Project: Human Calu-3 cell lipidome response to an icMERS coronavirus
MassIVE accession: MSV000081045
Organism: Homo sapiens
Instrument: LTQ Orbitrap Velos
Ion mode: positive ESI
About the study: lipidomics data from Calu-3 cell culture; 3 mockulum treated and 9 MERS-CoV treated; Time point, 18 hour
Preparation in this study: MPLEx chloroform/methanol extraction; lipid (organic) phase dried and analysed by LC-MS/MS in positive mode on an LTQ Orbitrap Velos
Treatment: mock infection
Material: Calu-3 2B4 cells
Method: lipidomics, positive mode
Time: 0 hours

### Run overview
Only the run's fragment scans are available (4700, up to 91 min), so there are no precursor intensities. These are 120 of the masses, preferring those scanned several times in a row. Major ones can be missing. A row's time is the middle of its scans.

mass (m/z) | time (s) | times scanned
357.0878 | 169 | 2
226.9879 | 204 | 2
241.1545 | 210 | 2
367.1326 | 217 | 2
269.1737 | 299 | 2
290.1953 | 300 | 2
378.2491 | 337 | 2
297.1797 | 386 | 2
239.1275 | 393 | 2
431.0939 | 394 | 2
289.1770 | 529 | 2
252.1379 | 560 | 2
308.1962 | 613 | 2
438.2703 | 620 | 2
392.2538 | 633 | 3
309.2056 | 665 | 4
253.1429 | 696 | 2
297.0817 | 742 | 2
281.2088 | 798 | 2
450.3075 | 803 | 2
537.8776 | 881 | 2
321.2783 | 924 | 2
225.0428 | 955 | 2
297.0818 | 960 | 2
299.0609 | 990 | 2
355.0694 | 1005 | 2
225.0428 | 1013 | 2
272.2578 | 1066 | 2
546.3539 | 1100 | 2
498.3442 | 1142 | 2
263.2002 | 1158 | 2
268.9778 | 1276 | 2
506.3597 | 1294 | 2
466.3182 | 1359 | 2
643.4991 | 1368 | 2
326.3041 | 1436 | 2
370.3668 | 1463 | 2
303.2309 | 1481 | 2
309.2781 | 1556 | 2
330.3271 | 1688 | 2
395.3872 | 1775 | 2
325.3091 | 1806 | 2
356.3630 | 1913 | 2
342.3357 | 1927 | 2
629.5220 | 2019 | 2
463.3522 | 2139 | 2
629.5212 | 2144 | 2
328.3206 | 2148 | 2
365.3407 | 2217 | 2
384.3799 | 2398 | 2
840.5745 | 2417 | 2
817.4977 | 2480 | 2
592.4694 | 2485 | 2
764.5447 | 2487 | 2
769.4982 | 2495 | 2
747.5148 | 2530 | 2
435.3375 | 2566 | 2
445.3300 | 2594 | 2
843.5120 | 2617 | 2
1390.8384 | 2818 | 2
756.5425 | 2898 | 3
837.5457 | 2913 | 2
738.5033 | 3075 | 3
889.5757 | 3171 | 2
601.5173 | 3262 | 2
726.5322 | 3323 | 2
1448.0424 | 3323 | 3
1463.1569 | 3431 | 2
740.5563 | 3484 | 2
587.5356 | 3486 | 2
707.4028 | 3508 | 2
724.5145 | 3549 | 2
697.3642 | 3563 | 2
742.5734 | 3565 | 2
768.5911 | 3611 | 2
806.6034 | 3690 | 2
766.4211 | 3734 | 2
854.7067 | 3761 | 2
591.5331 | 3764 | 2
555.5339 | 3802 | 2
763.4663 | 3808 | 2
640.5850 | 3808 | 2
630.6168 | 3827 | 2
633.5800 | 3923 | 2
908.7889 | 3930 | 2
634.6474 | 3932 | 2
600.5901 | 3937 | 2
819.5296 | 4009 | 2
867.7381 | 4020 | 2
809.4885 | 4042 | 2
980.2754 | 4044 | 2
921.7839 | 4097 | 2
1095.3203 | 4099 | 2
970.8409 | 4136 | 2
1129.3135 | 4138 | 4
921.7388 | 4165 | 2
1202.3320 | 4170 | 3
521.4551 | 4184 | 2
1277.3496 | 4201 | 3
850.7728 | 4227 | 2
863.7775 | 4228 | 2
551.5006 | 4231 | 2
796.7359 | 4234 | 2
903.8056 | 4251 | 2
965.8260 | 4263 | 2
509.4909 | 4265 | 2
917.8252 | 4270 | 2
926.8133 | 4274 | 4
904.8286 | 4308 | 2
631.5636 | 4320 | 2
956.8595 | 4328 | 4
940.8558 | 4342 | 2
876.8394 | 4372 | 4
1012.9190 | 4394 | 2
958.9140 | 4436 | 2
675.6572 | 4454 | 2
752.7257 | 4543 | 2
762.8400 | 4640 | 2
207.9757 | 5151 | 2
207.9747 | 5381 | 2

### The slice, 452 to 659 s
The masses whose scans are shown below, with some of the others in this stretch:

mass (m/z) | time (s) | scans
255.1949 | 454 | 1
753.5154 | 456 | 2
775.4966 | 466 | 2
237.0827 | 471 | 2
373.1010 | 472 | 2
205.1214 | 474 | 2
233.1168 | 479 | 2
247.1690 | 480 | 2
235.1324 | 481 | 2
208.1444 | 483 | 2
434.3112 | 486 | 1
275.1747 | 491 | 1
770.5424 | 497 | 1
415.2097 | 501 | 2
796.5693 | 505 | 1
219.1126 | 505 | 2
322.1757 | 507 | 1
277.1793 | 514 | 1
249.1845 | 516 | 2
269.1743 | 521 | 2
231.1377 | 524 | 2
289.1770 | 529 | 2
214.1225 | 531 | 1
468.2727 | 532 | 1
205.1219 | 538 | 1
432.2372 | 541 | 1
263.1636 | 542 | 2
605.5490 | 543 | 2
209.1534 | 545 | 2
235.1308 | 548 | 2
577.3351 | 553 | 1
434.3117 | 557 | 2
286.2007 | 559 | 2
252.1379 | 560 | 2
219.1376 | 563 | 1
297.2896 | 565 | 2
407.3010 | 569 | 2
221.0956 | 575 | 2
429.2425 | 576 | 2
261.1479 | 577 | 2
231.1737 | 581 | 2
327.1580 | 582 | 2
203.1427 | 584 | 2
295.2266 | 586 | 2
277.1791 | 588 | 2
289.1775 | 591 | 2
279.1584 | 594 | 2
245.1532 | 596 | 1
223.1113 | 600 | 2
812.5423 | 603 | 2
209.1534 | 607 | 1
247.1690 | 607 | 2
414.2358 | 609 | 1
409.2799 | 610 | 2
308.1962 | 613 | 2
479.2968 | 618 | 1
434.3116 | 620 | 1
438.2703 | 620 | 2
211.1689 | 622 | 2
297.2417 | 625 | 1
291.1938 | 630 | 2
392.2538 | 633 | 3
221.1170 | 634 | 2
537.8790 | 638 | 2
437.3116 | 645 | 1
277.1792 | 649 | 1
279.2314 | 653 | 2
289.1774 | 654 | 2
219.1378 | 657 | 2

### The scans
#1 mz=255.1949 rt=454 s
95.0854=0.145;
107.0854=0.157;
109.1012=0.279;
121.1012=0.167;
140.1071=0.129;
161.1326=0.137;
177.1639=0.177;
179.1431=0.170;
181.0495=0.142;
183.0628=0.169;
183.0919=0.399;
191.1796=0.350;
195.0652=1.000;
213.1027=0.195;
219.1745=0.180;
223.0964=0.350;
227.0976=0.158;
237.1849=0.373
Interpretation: Likely formula C15H26O3 ([M+H]+, ion C15H27O3+).

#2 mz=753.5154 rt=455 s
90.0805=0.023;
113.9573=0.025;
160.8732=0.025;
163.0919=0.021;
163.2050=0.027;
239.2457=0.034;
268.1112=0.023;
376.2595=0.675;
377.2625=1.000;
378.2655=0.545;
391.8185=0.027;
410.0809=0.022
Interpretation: Possibly a dimer of the ion at 377.2625. Tentative formulas, best first: C41H74N2O8P+, score 0.17.

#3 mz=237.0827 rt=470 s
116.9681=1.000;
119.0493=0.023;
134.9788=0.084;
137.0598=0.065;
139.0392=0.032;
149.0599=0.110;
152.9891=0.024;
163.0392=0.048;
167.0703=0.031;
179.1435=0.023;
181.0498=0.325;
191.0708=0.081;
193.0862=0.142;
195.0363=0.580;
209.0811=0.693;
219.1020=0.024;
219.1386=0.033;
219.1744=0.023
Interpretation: Reads as inorganic or metal-containing ion. (p = 0.72)

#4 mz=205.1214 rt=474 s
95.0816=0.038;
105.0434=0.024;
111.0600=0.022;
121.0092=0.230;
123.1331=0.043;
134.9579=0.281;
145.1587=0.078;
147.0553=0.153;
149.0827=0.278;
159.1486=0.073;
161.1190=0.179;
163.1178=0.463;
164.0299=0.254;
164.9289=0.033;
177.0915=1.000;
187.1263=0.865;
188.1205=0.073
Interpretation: Best ion formula, uncertain: C13H17O2+. A better scan would help confirm this. Some main peaks are unassigned, so the spectrum may be mixed.

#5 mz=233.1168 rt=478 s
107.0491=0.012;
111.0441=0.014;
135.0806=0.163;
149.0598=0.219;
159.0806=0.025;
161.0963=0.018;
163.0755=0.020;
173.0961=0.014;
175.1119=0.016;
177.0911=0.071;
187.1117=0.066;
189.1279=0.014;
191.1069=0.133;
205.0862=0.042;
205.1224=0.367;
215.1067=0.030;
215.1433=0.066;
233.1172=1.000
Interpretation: Ion formula C14H17O3+; adduct and structure open. (p = 0.99).
Annotated peaks:
- 233.1172 precursor
- 215.1067 C14H15O2+ loss of H2O
- 205.1224 C13H17O2+ loss of CO
- 205.0862 C12H13O3+ loss of C2H4
- 191.1069 C12H15O2+ loss of C2H2O
- 187.1117 C13H15O+ loss of CH2O2
- 177.0911 C11H13O2+ loss of C3H4O
- 175.1119 C12H15O+ loss of C2H2O2
- 163.0755 C10H11O2+ loss of C4H6O
- 161.0963 C11H13O+ loss of C3H4O2
- 159.0806 C11H11O+ loss of C3H6O2
- 149.0598 C9H9O2+ loss of C5H8O
- 135.0806 C9H11O+ loss of C5H6O2

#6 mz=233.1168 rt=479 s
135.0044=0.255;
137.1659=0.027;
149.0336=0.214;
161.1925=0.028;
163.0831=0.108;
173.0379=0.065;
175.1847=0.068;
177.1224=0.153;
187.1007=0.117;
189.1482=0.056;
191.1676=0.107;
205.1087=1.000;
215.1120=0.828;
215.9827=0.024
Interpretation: Ion formula C14H17O3+; adduct and structure open. A better scan would help confirm this. Some main peaks are unassigned, so the spectrum may be mixed.

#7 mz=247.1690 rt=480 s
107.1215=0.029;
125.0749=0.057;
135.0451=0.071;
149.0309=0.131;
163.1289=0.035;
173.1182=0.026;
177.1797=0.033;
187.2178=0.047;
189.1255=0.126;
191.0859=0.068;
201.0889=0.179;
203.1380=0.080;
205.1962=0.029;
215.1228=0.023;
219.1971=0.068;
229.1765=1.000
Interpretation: Ion formula C16H23O2+; adduct and structure open. A better scan would help confirm this. Some main peaks are unassigned, so the spectrum may be mixed.

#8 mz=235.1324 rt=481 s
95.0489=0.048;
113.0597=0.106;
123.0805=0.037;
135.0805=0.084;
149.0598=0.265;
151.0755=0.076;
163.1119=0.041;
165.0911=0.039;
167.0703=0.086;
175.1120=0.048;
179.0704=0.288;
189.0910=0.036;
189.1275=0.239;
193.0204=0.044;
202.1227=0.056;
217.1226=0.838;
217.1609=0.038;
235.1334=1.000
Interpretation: Likely formula C14H18O3 ([M+H]+, ion C14H19O3+). (p = 0.97).
Annotated peaks:
- 235.1334 precursor
- 217.1226 C14H17O2+ loss of H2O
- 189.1275 C13H17O+ loss of CH2O2
- 189.0910 C12H13O2+ loss of C2H6O
- 179.0704 C10H11O3+ loss of C4H8
- 175.1120 C12H15O+ loss of C2H4O2
- 167.0703 C9H11O3+ loss of C5H8
- 165.0911 C10H13O2+ loss of C4H6O
- 163.1119 C11H15O+ loss of C3H4O2
- 151.0755 C9H11O2+ loss of C5H8O
- 149.0598 C9H9O2+ loss of C5H10O
- 135.0805 C9H11O+ loss of C5H8O2
- 123.0805 C8H11O+ loss of C6H8O2
- 113.0597 C6H9O2+ loss of C8H10O
- 95.0489 C6H7O+ loss of C8H12O2
Candidates for C14H18O3 [M+H]+, with the chance of each:
- CCOc1ccc(C2(C(=O)O)CC2(C)C)cc1, p=0.06
- 3-(4-ethoxyphenyl)-4-methylpent-2-enoic acid, CCOc1ccc(C(=CC(=O)O)C(C)C)cc1, p=0.04
- none of these, p=0.90

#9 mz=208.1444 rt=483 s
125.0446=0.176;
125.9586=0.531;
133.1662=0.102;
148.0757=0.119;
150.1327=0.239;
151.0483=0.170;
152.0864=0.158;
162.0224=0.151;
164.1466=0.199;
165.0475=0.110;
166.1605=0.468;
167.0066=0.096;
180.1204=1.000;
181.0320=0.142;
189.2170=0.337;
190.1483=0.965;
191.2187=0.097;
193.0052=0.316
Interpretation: Ion formula C11H18N3O+; adduct and structure open. A better scan would help confirm this. Some main peaks are unassigned, so the spectrum may be mixed.

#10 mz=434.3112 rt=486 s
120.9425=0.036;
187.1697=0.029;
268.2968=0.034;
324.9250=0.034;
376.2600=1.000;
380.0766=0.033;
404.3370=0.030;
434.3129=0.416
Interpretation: Unknown.

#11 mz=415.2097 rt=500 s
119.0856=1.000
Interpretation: Best ion formula, uncertain: C24H31O6+. (p = 0.77).
Annotated peaks:
- 119.0856 C9H11+

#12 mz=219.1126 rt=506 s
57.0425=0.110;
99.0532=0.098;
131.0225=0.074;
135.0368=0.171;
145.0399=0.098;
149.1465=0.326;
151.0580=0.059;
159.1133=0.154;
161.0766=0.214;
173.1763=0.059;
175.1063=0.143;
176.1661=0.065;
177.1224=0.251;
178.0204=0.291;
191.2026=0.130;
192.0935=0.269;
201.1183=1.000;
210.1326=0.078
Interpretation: Best ion formula, uncertain: C12H15N2O2+. A better scan would help confirm this. Some main peaks are unassigned, so the spectrum may be mixed.

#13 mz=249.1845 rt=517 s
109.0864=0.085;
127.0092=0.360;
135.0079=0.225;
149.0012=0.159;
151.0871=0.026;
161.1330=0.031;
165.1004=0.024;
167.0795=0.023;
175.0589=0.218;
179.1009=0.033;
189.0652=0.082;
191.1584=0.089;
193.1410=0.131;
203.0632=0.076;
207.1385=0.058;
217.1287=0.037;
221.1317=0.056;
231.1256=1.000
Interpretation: Ion formula C16H25O2+; adduct and structure open. A better scan would help confirm this. Some main peaks are unassigned, so the spectrum may be mixed.

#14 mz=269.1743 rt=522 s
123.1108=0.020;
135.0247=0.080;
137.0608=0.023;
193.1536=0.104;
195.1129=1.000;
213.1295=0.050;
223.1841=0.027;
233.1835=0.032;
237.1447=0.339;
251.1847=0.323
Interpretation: Ion formula C15H25O4+; adduct and structure open. A better scan would help confirm this. Some main peaks are unassigned, so the spectrum may be mixed.

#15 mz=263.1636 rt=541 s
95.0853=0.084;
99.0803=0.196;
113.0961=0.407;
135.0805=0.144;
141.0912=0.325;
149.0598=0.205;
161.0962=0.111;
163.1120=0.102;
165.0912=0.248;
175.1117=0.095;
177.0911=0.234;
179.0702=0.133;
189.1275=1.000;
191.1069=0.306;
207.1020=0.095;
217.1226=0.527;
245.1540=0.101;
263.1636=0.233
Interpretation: Likely formula C16H22O3 ([M+H]+, ion C16H23O3+). (p = 0.87).
Annotated peaks:
- 263.1636 precursor
- 245.1540 C16H21O2+ loss of H2O
- 217.1226 C14H17O2+ loss of C2H6O
- 207.1020 C12H15O3+ loss of C4H8
- 191.1069 C12H15O2+ loss of C4H8O
- 189.1275 C13H17O+ loss of C3H6O2
- 179.0702 C10H11O3+ loss of C6H12
- 177.0911 C11H13O2+ loss of C5H10O
- 175.1117 C12H15O+ loss of C4H8O2
- 165.0912 C10H13O2+ loss of C6H10O
- 163.1120 C11H15O+ loss of C5H8O2
- 161.0962 C11H13O+ loss of C5H10O2
- 149.0598 C9H9O2+ loss of C7H14O
- 141.0912 C8H13O2+ loss of C8H10O
- 135.0805 C9H11O+ loss of C7H12O2
- 113.0961 C7H13O+ loss of C9H10O2
- 99.0803 C6H11O+ loss of C10H12O2
- 95.0853 C7H11+ loss of C9H12O3

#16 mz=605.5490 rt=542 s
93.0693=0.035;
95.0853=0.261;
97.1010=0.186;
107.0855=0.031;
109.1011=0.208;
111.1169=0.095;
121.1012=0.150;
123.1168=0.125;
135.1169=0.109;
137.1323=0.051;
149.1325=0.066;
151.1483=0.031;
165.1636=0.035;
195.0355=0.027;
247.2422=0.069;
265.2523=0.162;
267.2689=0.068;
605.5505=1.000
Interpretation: Likely formula C39H74O5 ([M+H-H2O]+, ion C39H73O4+). (p = 0.94). Likely class: Glycerolipids.
Annotated peaks:
- 605.5505 precursor
- 267.2689 C18H35O+
- 265.2523 C18H33O+
- 247.2422 C18H31+
- 165.1636 C12H21+
- 151.1483 C11H19+
- 149.1325 C11H17+
- 137.1323 C10H17+
- 135.1169 C10H15+
- 123.1168 C9H15+
- 121.1012 C9H13+
- 111.1169 C8H15+
- 109.1011 C8H13+
- 107.0855 C8H11+
- 97.1010 C7H13+
- 95.0853 C7H11+
- 93.0693 C7H9+

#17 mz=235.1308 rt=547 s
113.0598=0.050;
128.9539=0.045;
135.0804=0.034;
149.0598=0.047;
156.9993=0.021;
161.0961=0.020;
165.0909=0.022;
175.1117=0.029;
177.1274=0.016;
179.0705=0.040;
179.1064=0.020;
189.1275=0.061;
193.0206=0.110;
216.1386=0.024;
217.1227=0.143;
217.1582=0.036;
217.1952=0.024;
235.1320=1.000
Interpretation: Likely formula C14H18O3 ([M+H]+, ion C14H19O3+). (p = 0.83).
Annotated peaks:
- 235.1320 precursor
- 217.1227 C14H17O2+ loss of H2O
- 189.1275 C13H17O+ loss of CH2O2
- 179.1064 C11H15O2+ loss of C3H4O
- 179.0705 C10H11O3+ loss of C4H8
- 177.1274 C12H17O+ loss of C2H2O2
- 175.1117 C12H15O+ loss of C2H4O2
- 165.0909 C10H13O2+ loss of C4H6O
- 161.0961 C11H13O+ loss of C3H6O2
- 149.0598 C9H9O2+ loss of C5H10O
- 135.0804 C9H11O+ loss of C5H8O2
- 113.0598 C6H9O2+ loss of C8H10O

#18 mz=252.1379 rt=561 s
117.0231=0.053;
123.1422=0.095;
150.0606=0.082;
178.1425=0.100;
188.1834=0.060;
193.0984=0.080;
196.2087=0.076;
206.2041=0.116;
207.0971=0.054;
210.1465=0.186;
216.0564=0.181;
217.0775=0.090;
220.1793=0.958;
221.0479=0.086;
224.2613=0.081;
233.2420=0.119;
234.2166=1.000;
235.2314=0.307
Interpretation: Ion formula C17H18NO+; adduct and structure open. A better scan would help confirm this. Some main peaks are unassigned, so the spectrum may be mixed.

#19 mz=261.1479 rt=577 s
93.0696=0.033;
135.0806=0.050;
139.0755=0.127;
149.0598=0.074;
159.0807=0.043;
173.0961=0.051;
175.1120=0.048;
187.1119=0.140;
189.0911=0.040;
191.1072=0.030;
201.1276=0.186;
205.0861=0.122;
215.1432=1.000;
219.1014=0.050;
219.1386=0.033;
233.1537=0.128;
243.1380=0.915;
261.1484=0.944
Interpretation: Likely formula C16H20O3 ([M+H]+, ion C16H21O3+). (p = 0.86).
Annotated peaks:
- 261.1484 precursor
- 243.1380 C16H19O2+ loss of H2O
- 233.1537 C15H21O2+ loss of CO
- 219.1014 C13H15O3+ loss of C3H6
- 215.1432 C15H19O+ loss of CH2O2
- 205.0861 C12H13O3+ loss of C4H8
- 201.1276 C14H17O+ loss of C2H4O2
- 187.1119 C13H15O+ loss of C3H6O2
- 175.1120 C12H15O+ loss of C4H6O2
- 173.0961 C12H13O+ loss of C4H8O2
- 159.0807 C11H11O+ loss of C5H10O2
- 149.0598 C9H9O2+ loss of C7H12O
- 139.0755 C8H11O2+ loss of C8H10O
- 135.0806 C9H11O+ loss of C7H10O2

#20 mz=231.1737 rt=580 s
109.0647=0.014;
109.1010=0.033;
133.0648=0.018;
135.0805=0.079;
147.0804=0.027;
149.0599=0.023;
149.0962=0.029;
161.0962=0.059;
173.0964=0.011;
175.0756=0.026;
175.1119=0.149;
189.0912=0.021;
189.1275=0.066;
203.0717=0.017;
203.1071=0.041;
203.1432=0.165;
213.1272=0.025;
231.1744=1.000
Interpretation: Ion formula C16H23O+; adduct and structure open. (p = 0.99).
Annotated peaks:
- 231.1744 precursor
- 203.1432 C14H19O+ loss of C2H4
- 189.1275 C13H17O+ loss of C3H6
- 175.1119 C12H15O+ loss of C4H8
- 173.0964 C12H13O+ loss of C4H10
- 161.0962 C11H13O+ loss of C5H10
- 149.0962 C10H13O+ loss of C6H10
- 147.0804 C10H11O+ loss of C6H12
- 135.0805 C9H11O+ loss of C7H12
- 133.0648 C9H9O+ loss of C7H14
- 109.1010 C8H13+ loss of C8H10O
- 109.0647 C7H9O+ loss of C9H14

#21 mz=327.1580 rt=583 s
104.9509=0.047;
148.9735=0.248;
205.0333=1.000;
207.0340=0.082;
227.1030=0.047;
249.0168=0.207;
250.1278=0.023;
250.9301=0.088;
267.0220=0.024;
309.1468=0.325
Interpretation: Ion formula C20H23O4+; adduct and structure open. A better scan would help confirm this. Some main peaks are unassigned, so the spectrum may be mixed.

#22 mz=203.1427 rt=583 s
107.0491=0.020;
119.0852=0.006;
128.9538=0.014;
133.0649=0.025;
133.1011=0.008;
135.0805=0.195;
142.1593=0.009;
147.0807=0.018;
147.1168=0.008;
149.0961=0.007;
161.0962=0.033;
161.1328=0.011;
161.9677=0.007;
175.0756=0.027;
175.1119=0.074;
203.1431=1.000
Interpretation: Ion formula C14H19O+; adduct and structure open. (p = 0.99).
Annotated peaks:
- 203.1431 precursor
- 175.1119 C12H15O+ loss of C2H4
- 161.1328 C12H17+ loss of C2H2O
- 161.0962 C11H13O+ loss of C3H6
- 147.1168 C11H15+ loss of C3H4O
- 147.0807 C10H11O+ loss of C4H8
- 135.0805 C9H11O+ loss of C5H8
- 133.0649 C9H9O+ loss of C5H10
- 107.0491 C7H7O+ loss of C7H12

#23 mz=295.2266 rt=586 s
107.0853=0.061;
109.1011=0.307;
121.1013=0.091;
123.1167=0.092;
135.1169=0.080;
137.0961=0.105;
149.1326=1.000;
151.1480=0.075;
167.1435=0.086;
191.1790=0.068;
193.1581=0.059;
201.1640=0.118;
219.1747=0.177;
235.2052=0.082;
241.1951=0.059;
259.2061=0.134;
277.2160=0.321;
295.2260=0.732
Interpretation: Ion formula C18H31O3+; adduct and structure open. (p = 1.00).
Annotated peaks:
- 295.2260 precursor
- 277.2160 C18H29O2+ loss of H2O
- 259.2061 C18H27O+ loss of 2 H2O
- 241.1951 C18H25+ loss of 3 H2O
- 235.2052 C16H27O+ loss of C2H4O2
- 219.1747 C15H23O+ loss of C3H8O2
- 201.1640 C15H21+
- 193.1581 C13H21O+ loss of C5H10O2
- 191.1790 C14H23+ loss of C4H8O3
- 167.1435 C11H19O+ loss of C7H12O2
- 151.1480 C11H19+ loss of C7H12O3
- 149.1326 C11H17+ loss of C7H14O3
- 137.0961 C9H13O+ loss of C9H18O2
- 135.1169 C10H15+ loss of C8H16O3
- 123.1167 C9H15+ loss of C9H16O3
- 121.1013 C9H13+ loss of C9H18O3
- 109.1011 C8H13+ loss of C10H18O3
- 107.0853 C8H11+ loss of C10H20O3

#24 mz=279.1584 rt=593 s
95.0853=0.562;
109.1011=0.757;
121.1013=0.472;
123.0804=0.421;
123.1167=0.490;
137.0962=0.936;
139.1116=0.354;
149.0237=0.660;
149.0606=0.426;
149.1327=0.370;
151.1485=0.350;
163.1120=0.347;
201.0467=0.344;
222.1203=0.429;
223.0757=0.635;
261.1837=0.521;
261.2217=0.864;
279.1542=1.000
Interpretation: Likely formula C16H22O4 ([M+H]+, ion C16H23O4+). (p = 0.90).
Annotated peaks:
- 163.1120 C11H15O+ loss of C5H8O3
- 151.1485 C11H19+ loss of C5H4O4
- 149.1327 C11H17+ loss of C5H6O4
- 149.0606 C9H9O2+ loss of C7H14O2
- 149.0237 C8H5O3+ loss of C8H18O
- 139.1116 C9H15O+ loss of C7H8O3
- 137.0962 C9H13O+ loss of C7H10O3
- 123.1167 C9H15+ loss of C7H8O4
- 123.0804 C8H11O+ loss of C8H12O3
- 121.1013 C9H13+ loss of C7H10O4
- 109.1011 C8H13+ loss of C8H10O4
- 95.0853 C7H11+ loss of C9H12O4
Candidates for C16H22O4 [M+H]+, with the chance of each:
- Dibutyl phthalate, CCCCOC(=O)c1ccccc1C(=O)OCCCC, p=0.11
- Diisobutyl phthalate, CC(C)COC(=O)c1ccccc1C(=O)OCC(C)C, p=0.03
- none of these, p=0.86

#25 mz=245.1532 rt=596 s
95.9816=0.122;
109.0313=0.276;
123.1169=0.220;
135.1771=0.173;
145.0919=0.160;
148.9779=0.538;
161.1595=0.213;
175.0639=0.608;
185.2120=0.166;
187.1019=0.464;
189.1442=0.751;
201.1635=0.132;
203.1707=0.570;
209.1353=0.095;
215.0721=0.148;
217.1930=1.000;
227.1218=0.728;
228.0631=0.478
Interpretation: Losses from the precursor: CO2 to 201.1635. Small ions: 123.1169 C9H15+.

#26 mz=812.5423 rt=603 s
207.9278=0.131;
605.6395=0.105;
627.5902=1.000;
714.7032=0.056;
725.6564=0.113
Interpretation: Best ion formula, uncertain: C44H79NO10P+. A better scan would help confirm this.

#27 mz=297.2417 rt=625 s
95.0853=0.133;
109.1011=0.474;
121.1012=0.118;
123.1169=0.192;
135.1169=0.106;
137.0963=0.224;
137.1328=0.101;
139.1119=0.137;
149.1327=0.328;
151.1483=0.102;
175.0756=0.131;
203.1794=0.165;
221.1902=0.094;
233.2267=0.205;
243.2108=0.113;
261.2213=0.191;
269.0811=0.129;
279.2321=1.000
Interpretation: Ion formula C18H33O3+; adduct and structure open. (p = 1.00).
Annotated peaks:
- 279.2321 C18H31O2+ loss of H2O
- 261.2213 C18H29O+ loss of 2 H2O
- 243.2108 C18H27+ loss of 3 H2O
- 233.2267 C17H29+ loss of CH2O2 + H2O
- 221.1902 C15H25O+ loss of C3H8O2
- 203.1794 C15H23+
- 151.1483 C11H19+ loss of C7H14O3
- 149.1327 C11H17+ loss of C7H16O3
- 139.1119 C9H15O+ loss of C9H18O2
- 137.1328 C10H17+ loss of C8H16O3
- 137.0963 C9H13O+ loss of C9H20O2
- 135.1169 C10H15+ loss of C8H18O3
- 123.1169 C9H15+ loss of C9H18O3
- 121.1012 C9H13+ loss of C9H20O3
- 109.1011 C8H13+ loss of C10H20O3
- 95.0853 C7H11+

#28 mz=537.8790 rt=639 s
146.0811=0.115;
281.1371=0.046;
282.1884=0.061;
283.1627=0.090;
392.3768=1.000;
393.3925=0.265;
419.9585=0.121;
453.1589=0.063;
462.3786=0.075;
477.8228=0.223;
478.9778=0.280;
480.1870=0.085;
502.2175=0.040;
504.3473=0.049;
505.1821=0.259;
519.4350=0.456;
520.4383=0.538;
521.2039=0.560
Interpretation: Reads as inorganic or metal-containing ion. A better scan would help confirm this. (p = 0.78)

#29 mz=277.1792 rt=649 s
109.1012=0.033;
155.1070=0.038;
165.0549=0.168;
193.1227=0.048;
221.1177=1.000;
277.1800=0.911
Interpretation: Ion formula C17H25O3+; adduct and structure open. (p = 1.00).
Annotated peaks:
- 277.1800 precursor
- 221.1177 C13H17O3+ loss of C4H8
- 193.1227 C12H17O2+ loss of C5H8O
- 165.0549 C9H9O3+ loss of C8H16

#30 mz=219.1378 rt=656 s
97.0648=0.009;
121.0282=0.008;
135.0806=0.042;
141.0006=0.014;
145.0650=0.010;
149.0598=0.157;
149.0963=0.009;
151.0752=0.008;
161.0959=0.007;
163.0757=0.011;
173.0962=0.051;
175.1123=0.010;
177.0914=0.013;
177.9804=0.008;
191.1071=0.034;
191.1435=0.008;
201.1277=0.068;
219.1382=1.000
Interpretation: Ion formula C14H19O2+; adduct and structure open. (p = 1.00).
Annotated peaks:
- 219.1382 precursor
- 201.1277 C14H17O+ loss of H2O
- 191.1435 C13H19O+ loss of CO
- 191.1071 C12H15O2+ loss of C2H4
- 177.0914 C11H13O2+ loss of C3H6
- 175.1123 C12H15O+ loss of C2H4O
- 173.0962 C12H13O+ loss of C2H6O
- 163.0757 C10H11O2+ loss of C4H8
- 161.0959 C11H13O+ loss of C3H6O
- 151.0752 C9H11O2+ loss of C5H8
- 149.0963 C10H13O+ loss of C4H6O
- 149.0598 C9H9O2+ loss of C5H10
- 145.0650 C10H9O+ loss of C4H10O
- 135.0806 C9H11O+ loss of C5H8O
- 121.0282 C7H5O2+ loss of C7H14
- 97.0648 C6H9O+ loss of C8H10O

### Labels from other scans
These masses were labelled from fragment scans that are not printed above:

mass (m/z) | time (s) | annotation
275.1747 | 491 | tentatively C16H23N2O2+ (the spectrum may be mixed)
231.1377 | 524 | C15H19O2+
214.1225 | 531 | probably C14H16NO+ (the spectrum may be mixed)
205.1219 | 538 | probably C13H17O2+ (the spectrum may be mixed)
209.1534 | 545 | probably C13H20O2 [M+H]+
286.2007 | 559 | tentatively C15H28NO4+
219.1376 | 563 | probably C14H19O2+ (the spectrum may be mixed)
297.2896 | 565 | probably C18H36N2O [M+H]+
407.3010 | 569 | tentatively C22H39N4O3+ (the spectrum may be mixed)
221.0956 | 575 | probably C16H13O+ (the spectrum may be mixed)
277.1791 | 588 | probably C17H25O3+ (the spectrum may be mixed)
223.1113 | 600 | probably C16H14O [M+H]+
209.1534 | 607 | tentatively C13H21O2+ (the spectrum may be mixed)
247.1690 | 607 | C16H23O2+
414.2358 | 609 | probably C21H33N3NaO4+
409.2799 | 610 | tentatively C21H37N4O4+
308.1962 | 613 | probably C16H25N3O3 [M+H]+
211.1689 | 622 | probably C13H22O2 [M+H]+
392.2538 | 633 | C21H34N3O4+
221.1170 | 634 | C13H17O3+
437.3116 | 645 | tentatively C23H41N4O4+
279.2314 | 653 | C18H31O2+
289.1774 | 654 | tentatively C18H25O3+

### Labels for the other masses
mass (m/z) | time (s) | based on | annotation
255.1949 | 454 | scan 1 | probably C15H26O3 [M+H]+
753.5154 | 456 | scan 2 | no label
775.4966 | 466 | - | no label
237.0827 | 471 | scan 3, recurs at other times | probably an inorganic or metal-containing ion (perhaps background, or a peak's tail)
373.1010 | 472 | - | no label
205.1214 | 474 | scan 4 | tentatively C13H17O2+ (the spectrum may be mixed)
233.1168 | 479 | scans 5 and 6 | C14H17O3+
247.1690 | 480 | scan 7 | probably C16H23O2+ (the spectrum may be mixed)
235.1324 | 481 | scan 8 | probably C14H18O3 [M+H]+
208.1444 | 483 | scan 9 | probably C11H18N3O+ (the spectrum may be mixed)
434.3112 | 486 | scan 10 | no label
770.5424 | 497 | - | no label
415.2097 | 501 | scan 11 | tentatively C24H31O6+
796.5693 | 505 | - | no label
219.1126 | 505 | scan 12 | tentatively C12H15N2O2+ (the spectrum may be mixed)
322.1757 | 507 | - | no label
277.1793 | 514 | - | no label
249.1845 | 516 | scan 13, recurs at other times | probably C16H25O2+ (the spectrum may be mixed) (perhaps background, or a peak's tail)
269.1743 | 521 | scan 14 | probably C15H25O4+ (the spectrum may be mixed)
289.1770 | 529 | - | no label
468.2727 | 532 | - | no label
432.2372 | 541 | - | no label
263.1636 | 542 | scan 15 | probably C16H22O3 [M+H]+
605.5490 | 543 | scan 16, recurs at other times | probably C39H74O5 [M+H-H2O]+ (perhaps background, or a peak's tail)
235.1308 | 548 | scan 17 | probably C14H18O3 [M+H]+
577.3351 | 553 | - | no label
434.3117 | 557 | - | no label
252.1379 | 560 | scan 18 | probably C17H18NO+ (the spectrum may be mixed)
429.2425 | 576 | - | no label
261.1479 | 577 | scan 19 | probably C16H20O3 [M+H]+
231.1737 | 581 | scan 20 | C16H23O+
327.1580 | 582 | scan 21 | probably C20H23O4+ (the spectrum may be mixed)
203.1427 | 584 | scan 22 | C14H19O+
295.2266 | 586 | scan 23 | C18H31O3+
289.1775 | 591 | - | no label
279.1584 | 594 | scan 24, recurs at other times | probably C16H22O4 [M+H]+ (perhaps background, or a peak's tail)
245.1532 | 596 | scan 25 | no label
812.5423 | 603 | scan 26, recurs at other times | tentatively C44H79NO10P+ (perhaps background, or a peak's tail)
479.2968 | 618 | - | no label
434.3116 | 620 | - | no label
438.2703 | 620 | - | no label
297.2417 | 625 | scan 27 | C18H33O3+
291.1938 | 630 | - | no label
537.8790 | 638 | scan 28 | probably an inorganic or metal-containing ion
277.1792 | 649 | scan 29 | C17H25O3+
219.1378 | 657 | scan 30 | C14H19O2+